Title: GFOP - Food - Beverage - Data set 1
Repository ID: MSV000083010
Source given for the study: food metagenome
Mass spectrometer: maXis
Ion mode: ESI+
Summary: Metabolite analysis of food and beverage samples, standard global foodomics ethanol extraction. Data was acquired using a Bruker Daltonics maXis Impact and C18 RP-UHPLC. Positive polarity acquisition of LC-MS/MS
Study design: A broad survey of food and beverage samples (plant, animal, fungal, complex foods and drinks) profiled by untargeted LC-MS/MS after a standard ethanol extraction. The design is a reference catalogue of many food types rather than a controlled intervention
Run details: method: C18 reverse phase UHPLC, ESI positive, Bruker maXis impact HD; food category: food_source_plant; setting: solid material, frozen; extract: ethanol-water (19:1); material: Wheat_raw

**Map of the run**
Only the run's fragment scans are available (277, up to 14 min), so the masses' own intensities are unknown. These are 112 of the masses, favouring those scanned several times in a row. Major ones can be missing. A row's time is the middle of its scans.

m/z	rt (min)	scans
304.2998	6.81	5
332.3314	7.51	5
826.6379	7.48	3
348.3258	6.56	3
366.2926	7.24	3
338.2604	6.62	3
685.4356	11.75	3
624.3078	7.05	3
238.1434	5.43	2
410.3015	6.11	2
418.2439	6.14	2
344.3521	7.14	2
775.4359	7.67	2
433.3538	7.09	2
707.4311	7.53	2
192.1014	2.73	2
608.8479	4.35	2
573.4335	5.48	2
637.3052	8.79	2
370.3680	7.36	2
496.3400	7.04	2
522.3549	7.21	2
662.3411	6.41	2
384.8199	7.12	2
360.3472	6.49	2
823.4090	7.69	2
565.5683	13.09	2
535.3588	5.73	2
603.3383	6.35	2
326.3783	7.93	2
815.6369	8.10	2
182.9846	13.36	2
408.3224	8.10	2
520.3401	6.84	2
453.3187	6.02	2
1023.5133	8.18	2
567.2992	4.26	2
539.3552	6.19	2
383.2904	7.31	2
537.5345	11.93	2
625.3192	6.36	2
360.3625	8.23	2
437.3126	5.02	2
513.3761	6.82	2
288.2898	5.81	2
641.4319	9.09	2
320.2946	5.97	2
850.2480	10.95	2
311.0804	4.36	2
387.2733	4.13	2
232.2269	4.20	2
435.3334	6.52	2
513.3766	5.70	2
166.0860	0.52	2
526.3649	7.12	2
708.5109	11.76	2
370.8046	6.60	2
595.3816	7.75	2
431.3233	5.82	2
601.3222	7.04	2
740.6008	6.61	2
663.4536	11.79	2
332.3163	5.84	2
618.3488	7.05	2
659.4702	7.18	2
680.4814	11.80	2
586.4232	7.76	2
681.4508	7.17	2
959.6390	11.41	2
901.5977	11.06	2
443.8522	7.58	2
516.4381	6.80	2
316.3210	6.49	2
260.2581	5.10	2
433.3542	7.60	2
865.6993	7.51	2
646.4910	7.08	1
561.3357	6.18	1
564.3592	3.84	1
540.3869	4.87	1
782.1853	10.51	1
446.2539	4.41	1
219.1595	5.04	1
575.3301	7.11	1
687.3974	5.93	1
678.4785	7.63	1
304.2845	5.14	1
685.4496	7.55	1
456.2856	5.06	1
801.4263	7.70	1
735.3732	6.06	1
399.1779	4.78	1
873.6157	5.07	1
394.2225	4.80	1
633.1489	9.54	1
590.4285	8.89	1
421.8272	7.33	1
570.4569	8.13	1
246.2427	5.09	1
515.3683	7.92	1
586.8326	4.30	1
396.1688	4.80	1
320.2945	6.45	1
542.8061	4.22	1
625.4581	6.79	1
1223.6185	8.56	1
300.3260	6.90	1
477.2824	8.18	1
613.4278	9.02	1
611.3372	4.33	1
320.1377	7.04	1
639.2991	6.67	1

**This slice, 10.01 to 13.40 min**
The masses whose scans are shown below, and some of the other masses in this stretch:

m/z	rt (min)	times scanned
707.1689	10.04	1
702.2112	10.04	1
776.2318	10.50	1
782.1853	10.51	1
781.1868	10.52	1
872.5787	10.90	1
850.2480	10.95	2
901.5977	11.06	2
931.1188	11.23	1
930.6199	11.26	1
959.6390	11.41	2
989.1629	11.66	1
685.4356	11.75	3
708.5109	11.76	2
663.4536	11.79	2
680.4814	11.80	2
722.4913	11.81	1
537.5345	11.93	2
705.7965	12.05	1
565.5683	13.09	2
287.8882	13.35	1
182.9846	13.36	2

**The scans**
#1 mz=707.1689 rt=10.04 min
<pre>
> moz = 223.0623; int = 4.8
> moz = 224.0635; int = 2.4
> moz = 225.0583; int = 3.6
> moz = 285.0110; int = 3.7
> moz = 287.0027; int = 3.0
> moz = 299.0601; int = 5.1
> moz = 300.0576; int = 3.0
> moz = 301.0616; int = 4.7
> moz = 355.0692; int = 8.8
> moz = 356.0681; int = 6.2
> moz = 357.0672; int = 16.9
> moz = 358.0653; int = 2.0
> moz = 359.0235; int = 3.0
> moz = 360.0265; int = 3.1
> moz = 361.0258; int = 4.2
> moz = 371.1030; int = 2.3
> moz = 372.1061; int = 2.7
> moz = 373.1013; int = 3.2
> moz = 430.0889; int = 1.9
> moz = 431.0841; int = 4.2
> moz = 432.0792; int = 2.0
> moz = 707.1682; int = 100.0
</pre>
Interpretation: Likely siloxane background ion. A better scan would help confirm this.

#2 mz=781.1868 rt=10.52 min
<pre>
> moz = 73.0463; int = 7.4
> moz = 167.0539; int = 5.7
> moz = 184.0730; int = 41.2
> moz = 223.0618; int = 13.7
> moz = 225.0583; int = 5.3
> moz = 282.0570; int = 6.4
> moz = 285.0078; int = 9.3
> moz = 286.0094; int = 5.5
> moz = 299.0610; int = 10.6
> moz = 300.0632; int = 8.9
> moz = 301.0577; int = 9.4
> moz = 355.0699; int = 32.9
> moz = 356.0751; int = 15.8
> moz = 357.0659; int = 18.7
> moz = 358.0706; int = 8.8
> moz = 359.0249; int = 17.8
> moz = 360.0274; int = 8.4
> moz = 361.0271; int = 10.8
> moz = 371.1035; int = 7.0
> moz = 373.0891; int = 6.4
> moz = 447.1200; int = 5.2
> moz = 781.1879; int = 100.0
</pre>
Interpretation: Likely siloxane background ion. A better scan would help confirm this.

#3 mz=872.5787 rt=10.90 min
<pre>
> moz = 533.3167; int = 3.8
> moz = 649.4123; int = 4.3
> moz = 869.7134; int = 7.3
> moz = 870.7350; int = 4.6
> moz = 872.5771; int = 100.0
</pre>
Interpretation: Ion formula probably C50H83NO9P+. A better scan would help confirm this.

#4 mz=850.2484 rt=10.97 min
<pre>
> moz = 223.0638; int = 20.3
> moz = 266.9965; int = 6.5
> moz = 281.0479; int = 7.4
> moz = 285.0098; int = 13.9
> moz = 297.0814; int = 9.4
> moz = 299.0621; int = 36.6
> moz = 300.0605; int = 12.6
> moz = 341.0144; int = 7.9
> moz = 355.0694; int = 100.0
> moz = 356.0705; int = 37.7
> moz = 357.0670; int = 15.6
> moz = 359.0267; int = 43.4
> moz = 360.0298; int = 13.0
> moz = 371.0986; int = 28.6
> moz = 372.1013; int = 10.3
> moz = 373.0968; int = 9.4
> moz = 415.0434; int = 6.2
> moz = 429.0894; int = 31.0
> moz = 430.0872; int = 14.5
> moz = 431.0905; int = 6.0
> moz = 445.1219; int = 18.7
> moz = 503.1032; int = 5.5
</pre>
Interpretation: Likely siloxane background ion.

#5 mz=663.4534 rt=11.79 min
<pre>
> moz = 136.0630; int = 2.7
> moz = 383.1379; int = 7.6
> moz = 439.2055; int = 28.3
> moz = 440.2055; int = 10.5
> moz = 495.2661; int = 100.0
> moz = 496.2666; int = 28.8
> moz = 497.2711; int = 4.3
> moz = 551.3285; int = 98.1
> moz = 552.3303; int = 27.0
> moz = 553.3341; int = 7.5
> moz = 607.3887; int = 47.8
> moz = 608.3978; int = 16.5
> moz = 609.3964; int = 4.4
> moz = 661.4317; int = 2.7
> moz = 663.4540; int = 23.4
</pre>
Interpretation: Putatively Tris(2,4-di-tert-butylphenyl)phosphate (C42H63O4P, [M+H]+): CC(C)(C)c1ccc(OP(=O)(Oc2ccc(C(C)(C)C)cc2C(C)(C)C)Oc2ccc(C(C)(C)C)cc2C(C)(C)C)c(C(C)(C)C)c1. Class: Organic acids and derivatives / Organic phosphoric acids and derivatives.
Peak formulas, by exact mass:
- 663.4540 C42H64O4P+ precursor
- 608.3978 C38H57O4P+•
- 607.3887 C38H56O4P+ (C4H8 lost)
- 551.3285 C34H48O4P+
- 495.2661 C30H40O4P+
- 383.1379 C22H24O4P+

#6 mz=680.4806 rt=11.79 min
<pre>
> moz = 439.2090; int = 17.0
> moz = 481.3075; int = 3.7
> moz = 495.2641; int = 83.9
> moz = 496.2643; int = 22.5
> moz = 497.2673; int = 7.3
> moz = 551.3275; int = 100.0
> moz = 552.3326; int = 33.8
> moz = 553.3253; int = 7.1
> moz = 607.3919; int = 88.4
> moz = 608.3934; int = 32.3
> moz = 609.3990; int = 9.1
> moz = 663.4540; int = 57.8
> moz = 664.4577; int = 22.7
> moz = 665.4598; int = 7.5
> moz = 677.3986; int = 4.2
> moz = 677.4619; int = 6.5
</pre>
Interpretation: Comes out with scan 5, and together they fit one molecule, C42H63O4P, as [M+H]+ there and [M+NH4]+ here. Likely Tris(2,4-di-tert-butylphenyl)phosphate, CC(C)(C)c1ccc(OP(=O)(Oc2ccc(C(C)(C)C)cc2C(C)(C)C)Oc2ccc(C(C)(C)C)cc2C(C)(C)C)c(C(C)(C)C)c1 (C42H63O4P, [M+NH4]+). Likely class: Organic phosphoric acids and derivatives.
Peak formulas, by exact mass:
- 663.4540 C42H64O4P+ (NH3 lost)
- 607.3919 C38H56O4P+ (C4H11N lost)
- 551.3275 C34H48O4P+
- 495.2641 C30H40O4P+
Candidates for C42H63O4P [M+NH4]+, with the chance of each:
- Tris(2,4-di-tert-butylphenyl)phosphate, CC(C)(C)c1ccc(OP(=O)(Oc2ccc(C(C)(C)C)cc2C(C)(C)C)Oc2ccc(C(C)(C)C)cc2C(C)(C)C)c(C(C)(C)C)c1: 0.80
- something else: 0.20

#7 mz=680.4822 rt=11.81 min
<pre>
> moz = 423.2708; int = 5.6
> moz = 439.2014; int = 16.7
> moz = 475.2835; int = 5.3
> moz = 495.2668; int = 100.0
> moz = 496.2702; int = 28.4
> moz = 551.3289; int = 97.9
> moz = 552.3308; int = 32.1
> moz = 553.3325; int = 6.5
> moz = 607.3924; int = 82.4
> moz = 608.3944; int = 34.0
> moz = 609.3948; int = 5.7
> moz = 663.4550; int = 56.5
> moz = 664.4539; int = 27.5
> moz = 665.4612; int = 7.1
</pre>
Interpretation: Elutes with scan 5, and the two masses fit one molecule, C42H63O4P, as [M+H]+ there and [M+NH4]+ here. Likely Tris(2,4-di-tert-butylphenyl)phosphate, CC(C)(C)c1ccc(OP(=O)(Oc2ccc(C(C)(C)C)cc2C(C)(C)C)Oc2ccc(C(C)(C)C)cc2C(C)(C)C)c(C(C)(C)C)c1 (C42H63O4P, [M+NH4]+). Likely class: Organic phosphoric acids and derivatives.
Peak formulas, by exact mass:
- 663.4550 C42H64O4P+ (NH3 lost)
- 607.3924 C38H56O4P+ (C4H11N lost)
- 551.3289 C34H48O4P+
- 495.2668 C30H40O4P+
- 439.2014 C26H32O4P+
Candidates for C42H63O4P [M+NH4]+, with the chance of each:
- Tris(2,4-di-tert-butylphenyl)phosphate, CC(C)(C)c1ccc(OP(=O)(Oc2ccc(C(C)(C)C)cc2C(C)(C)C)Oc2ccc(C(C)(C)C)cc2C(C)(C)C)c(C(C)(C)C)c1: 0.80
- something else: 0.20

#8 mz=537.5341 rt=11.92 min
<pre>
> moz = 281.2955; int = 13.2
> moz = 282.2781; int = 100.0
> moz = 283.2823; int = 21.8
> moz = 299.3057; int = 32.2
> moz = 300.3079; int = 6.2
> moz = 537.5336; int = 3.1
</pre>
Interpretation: Tentatively N-[2-(hexadecanoylamino)ethyl]hexadecanamide, CCCCCCCCCCCCCCCC(=O)NCCNC(=O)CCCCCCCCCCCCCCC or a related isomer (C34H68N2O2, [M+H]+). Likely class: Fatty Acyls.
Peak formulas, by exact mass:
- 537.5336 C34H69N2O2+ precursor
- 299.3057 C18H39N2O+
- 282.2781 C18H36NO+
- 281.2955 C18H37N2+

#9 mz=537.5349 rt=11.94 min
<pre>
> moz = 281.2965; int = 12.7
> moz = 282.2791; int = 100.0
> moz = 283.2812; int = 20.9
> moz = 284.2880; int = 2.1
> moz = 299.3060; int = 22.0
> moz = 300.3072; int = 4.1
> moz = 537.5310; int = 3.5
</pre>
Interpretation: Tentatively N-[2-(hexadecanoylamino)ethyl]hexadecanamide, CCCCCCCCCCCCCCCC(=O)NCCNC(=O)CCCCCCCCCCCCCCC or a related isomer (C34H68N2O2, [M+H]+). Likely class: Fatty Acyls.
Peak formulas, by exact mass:
- 537.5310 C34H69N2O2+ precursor
- 299.3060 C18H39N2O+
- 282.2791 C18H36NO+

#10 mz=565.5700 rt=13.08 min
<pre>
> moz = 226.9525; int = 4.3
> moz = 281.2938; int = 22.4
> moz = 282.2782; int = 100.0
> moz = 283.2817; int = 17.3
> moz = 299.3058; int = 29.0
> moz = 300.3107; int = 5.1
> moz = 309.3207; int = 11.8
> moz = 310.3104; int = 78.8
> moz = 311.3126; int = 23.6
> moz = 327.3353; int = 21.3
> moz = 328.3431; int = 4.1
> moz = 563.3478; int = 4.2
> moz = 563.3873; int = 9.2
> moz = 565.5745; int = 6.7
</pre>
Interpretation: Tentatively N-[2-(hexadecanoylamino)ethyl]octadecanamide, CCCCCCCCCCCCCCCCCC(=O)NCCNC(=O)CCCCCCCCCCCCCCC or a related isomer (C36H72N2O2, [M+H]+). Likely class: Fatty Acyls.
Peak formulas, by exact mass:
- 327.3353 C20H43N2O+
- 310.3104 C20H40NO+
- 299.3058 C18H39N2O+
- 282.2782 C18H36NO+
- 281.2938 C18H37N2+

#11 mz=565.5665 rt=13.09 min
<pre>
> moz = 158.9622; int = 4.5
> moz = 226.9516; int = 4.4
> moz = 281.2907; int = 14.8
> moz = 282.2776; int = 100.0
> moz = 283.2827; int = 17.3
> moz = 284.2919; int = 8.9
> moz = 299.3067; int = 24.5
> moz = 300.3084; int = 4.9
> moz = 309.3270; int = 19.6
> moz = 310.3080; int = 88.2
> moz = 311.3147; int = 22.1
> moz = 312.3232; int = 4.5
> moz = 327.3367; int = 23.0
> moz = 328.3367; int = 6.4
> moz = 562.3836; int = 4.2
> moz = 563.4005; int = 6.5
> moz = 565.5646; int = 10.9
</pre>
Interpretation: Tentatively N-[2-(hexadecanoylamino)ethyl]octadecanamide, CCCCCCCCCCCCCCCCCC(=O)NCCNC(=O)CCCCCCCCCCCCCCC or a related isomer (C36H72N2O2, [M+H]+). Likely class: Fatty Acyls.
Peak formulas, by exact mass:
- 565.5646 C36H73N2O2+ precursor
- 327.3367 C20H43N2O+
- 310.3080 C20H40NO+
- 309.3270 C20H41N2+
- 299.3067 C18H39N2O+
- 282.2776 C18H36NO+

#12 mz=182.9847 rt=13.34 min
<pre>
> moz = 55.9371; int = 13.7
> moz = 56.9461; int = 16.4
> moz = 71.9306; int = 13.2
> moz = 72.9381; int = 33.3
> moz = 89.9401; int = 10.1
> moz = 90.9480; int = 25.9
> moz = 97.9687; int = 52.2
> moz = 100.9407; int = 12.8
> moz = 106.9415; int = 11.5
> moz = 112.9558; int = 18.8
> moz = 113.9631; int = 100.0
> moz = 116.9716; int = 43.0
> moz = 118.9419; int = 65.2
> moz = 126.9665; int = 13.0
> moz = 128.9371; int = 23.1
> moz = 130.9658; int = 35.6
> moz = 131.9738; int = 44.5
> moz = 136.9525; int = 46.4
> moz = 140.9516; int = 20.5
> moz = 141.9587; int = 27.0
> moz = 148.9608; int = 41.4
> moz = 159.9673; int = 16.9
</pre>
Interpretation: Likely inorganic or metal-containing ion.

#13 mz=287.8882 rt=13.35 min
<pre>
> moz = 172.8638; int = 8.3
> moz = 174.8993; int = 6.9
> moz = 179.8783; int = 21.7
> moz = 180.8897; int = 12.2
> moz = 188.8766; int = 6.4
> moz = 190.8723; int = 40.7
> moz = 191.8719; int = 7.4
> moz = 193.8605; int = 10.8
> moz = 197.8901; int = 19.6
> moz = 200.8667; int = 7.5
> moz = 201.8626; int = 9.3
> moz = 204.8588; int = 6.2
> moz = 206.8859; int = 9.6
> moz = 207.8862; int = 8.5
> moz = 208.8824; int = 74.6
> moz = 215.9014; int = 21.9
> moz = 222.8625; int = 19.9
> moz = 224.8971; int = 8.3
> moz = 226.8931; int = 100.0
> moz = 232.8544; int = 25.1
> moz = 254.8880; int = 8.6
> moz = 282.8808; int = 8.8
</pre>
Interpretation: Likely inorganic or metal-containing ion.

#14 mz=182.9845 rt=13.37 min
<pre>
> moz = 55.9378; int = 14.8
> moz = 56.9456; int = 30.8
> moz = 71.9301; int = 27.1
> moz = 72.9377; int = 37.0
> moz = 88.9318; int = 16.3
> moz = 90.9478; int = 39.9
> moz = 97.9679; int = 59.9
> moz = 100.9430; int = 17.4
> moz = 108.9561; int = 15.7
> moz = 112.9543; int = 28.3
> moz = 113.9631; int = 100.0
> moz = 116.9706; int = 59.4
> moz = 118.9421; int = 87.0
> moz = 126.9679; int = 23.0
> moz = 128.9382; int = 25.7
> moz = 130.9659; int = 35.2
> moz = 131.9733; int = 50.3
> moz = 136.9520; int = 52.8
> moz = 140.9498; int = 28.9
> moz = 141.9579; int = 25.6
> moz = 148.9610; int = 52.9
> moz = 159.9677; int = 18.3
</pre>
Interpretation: Likely inorganic or metal-containing ion.

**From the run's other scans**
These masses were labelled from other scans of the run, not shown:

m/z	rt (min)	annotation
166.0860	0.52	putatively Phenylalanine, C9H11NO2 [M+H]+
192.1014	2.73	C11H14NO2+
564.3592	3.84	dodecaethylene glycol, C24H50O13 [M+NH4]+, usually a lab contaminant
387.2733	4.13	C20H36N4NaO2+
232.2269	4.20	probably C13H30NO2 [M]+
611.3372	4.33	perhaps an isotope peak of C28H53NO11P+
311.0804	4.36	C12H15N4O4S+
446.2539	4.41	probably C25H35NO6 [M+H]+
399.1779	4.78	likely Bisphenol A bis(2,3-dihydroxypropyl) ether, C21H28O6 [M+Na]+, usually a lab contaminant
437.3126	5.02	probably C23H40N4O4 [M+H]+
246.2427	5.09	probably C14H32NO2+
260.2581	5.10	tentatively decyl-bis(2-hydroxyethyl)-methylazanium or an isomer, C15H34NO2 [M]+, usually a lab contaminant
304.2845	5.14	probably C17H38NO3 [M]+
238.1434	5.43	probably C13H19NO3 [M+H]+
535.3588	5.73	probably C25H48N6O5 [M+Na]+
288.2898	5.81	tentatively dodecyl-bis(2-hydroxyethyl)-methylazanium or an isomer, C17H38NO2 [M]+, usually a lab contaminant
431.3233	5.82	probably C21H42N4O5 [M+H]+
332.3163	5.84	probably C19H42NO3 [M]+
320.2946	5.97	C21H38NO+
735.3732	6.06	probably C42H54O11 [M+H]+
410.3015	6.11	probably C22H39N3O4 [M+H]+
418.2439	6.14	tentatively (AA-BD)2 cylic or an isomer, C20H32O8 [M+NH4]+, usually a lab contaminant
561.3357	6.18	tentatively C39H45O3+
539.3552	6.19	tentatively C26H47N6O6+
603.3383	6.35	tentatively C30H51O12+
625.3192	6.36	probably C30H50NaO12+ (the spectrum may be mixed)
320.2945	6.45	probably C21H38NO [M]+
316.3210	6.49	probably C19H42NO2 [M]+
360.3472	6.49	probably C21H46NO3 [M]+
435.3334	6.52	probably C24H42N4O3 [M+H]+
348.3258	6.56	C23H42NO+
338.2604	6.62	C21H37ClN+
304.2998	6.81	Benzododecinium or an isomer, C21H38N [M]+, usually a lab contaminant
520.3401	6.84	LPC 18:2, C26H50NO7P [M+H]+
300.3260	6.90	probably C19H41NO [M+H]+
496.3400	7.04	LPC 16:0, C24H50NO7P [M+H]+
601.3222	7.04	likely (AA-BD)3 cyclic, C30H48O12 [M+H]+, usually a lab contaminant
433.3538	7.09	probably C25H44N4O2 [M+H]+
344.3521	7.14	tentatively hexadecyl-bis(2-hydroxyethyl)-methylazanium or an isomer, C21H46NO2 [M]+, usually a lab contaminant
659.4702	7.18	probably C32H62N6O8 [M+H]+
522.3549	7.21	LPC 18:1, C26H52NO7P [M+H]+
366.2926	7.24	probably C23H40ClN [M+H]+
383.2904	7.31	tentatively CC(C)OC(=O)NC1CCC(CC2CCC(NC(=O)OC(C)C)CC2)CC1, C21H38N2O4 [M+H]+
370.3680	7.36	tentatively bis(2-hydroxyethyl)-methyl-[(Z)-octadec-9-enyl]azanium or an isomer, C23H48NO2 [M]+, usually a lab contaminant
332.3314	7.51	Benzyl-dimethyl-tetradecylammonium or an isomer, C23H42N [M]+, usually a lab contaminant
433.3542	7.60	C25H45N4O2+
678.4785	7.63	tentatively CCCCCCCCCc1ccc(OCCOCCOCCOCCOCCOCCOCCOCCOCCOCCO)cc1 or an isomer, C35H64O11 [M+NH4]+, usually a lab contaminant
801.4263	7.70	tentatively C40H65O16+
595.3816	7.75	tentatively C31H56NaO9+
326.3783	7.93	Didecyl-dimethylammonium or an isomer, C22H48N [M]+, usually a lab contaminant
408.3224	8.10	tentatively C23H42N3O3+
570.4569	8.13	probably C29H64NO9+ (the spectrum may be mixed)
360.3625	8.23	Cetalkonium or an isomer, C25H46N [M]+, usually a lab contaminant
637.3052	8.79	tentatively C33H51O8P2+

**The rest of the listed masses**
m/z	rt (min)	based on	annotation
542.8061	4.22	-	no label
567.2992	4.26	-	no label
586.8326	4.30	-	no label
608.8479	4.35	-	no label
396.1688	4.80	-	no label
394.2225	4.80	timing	probably [M+NH4]+ of the molecule that gives 399.1779 (likely Bisphenol A bis(2,3-dihydroxypropyl) ether), usually a lab contaminant
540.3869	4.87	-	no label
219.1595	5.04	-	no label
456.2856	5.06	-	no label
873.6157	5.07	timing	probably [2M+H]+ of the molecule that gives 437.3126 (C23H40N4O4)
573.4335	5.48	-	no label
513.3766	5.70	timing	probably [M+H]+ of the molecule that gives 535.3588 (C25H48N6O5)
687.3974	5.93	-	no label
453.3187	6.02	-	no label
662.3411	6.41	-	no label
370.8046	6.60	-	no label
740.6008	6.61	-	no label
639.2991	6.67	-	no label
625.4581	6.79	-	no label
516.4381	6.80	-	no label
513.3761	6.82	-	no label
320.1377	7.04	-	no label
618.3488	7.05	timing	probably [M+NH4]+ of the molecule that gives 601.3222 (likely (AA-BD)3 cyclic), usually a lab contaminant
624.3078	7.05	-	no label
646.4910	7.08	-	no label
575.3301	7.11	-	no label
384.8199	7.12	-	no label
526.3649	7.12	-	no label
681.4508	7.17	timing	probably [M+Na]+ of the molecule that gives 659.4702 (C32H62N6O8)
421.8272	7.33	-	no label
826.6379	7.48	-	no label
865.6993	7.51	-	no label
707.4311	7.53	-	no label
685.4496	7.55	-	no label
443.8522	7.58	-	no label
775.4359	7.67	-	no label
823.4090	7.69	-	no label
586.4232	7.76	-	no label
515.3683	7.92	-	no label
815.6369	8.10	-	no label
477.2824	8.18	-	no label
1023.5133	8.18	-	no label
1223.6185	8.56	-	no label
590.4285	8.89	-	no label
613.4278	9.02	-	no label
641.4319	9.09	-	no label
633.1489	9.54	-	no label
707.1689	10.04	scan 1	probably a siloxane background ion
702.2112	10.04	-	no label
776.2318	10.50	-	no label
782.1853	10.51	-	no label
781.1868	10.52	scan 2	probably a siloxane background ion
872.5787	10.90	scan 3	tentatively C50H83NO9P+
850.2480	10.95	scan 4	probably a siloxane background ion
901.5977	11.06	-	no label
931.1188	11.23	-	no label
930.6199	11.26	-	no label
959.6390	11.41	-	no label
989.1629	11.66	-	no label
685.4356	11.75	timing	probably [M+Na]+ of the molecule that gives 663.4536 (putatively Tris(2,4-di-tert-butylphenyl)phosphate), usually a lab contaminant
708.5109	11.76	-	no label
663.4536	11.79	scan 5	putatively Tris(2,4-di-tert-butylphenyl)phosphate, C42H63O4P [M+H]+, usually a lab contaminant
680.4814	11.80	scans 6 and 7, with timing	probably [M+NH4]+ of the molecule that gives 663.4536 (putatively Tris(2,4-di-tert-butylphenyl)phosphate), usually a lab contaminant
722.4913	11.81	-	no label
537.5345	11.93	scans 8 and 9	tentatively N-[2-(hexadecanoylamino)ethyl]hexadecanamide or an isomer, C34H68N2O2 [M+H]+, usually a lab contaminant
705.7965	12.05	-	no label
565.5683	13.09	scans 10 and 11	tentatively N-[2-(hexadecanoylamino)ethyl]octadecanamide or an isomer, C36H72N2O2 [M+H]+, usually a lab contaminant
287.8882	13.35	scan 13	probably an inorganic or metal-containing ion
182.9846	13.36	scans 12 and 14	probably an inorganic or metal-containing ion

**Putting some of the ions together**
- At 4.78 min, 2 masses probably come from one molecule, likely Bisphenol A bis(2,3-dihydroxypropyl) ether (C21H28O6), usually a lab contaminant: 399.1779 [M+Na]+ and 394.2225 [M+NH4]+.
- At 5.02 min, 2 masses probably come from one molecule, C23H40N4O4: 437.3126 [M+H]+ and 873.6157 [2M+H]+.
- At 5.73 min, 2 masses probably come from one molecule, C25H48N6O5: 535.3588 [M+Na]+ and 513.3766 [M+H]+.
- At 7.04 min, 2 masses probably come from one molecule, likely (AA-BD)3 cyclic (C30H48O12), usually a lab contaminant: 601.3222 [M+H]+ and 618.3488 [M+NH4]+.
- At 7.18 min, 2 masses probably come from one molecule, C32H62N6O8: 659.4702 [M+H]+ and 681.4508 [M+Na]+.
- At 11.79 min, 3 masses probably come from one molecule, putatively Tris(2,4-di-tert-butylphenyl)phosphate (C42H63O4P), usually a lab contaminant: 663.4536 [M+H]+, 685.4356 [M+Na]+ and 680.4814 [M+NH4]+.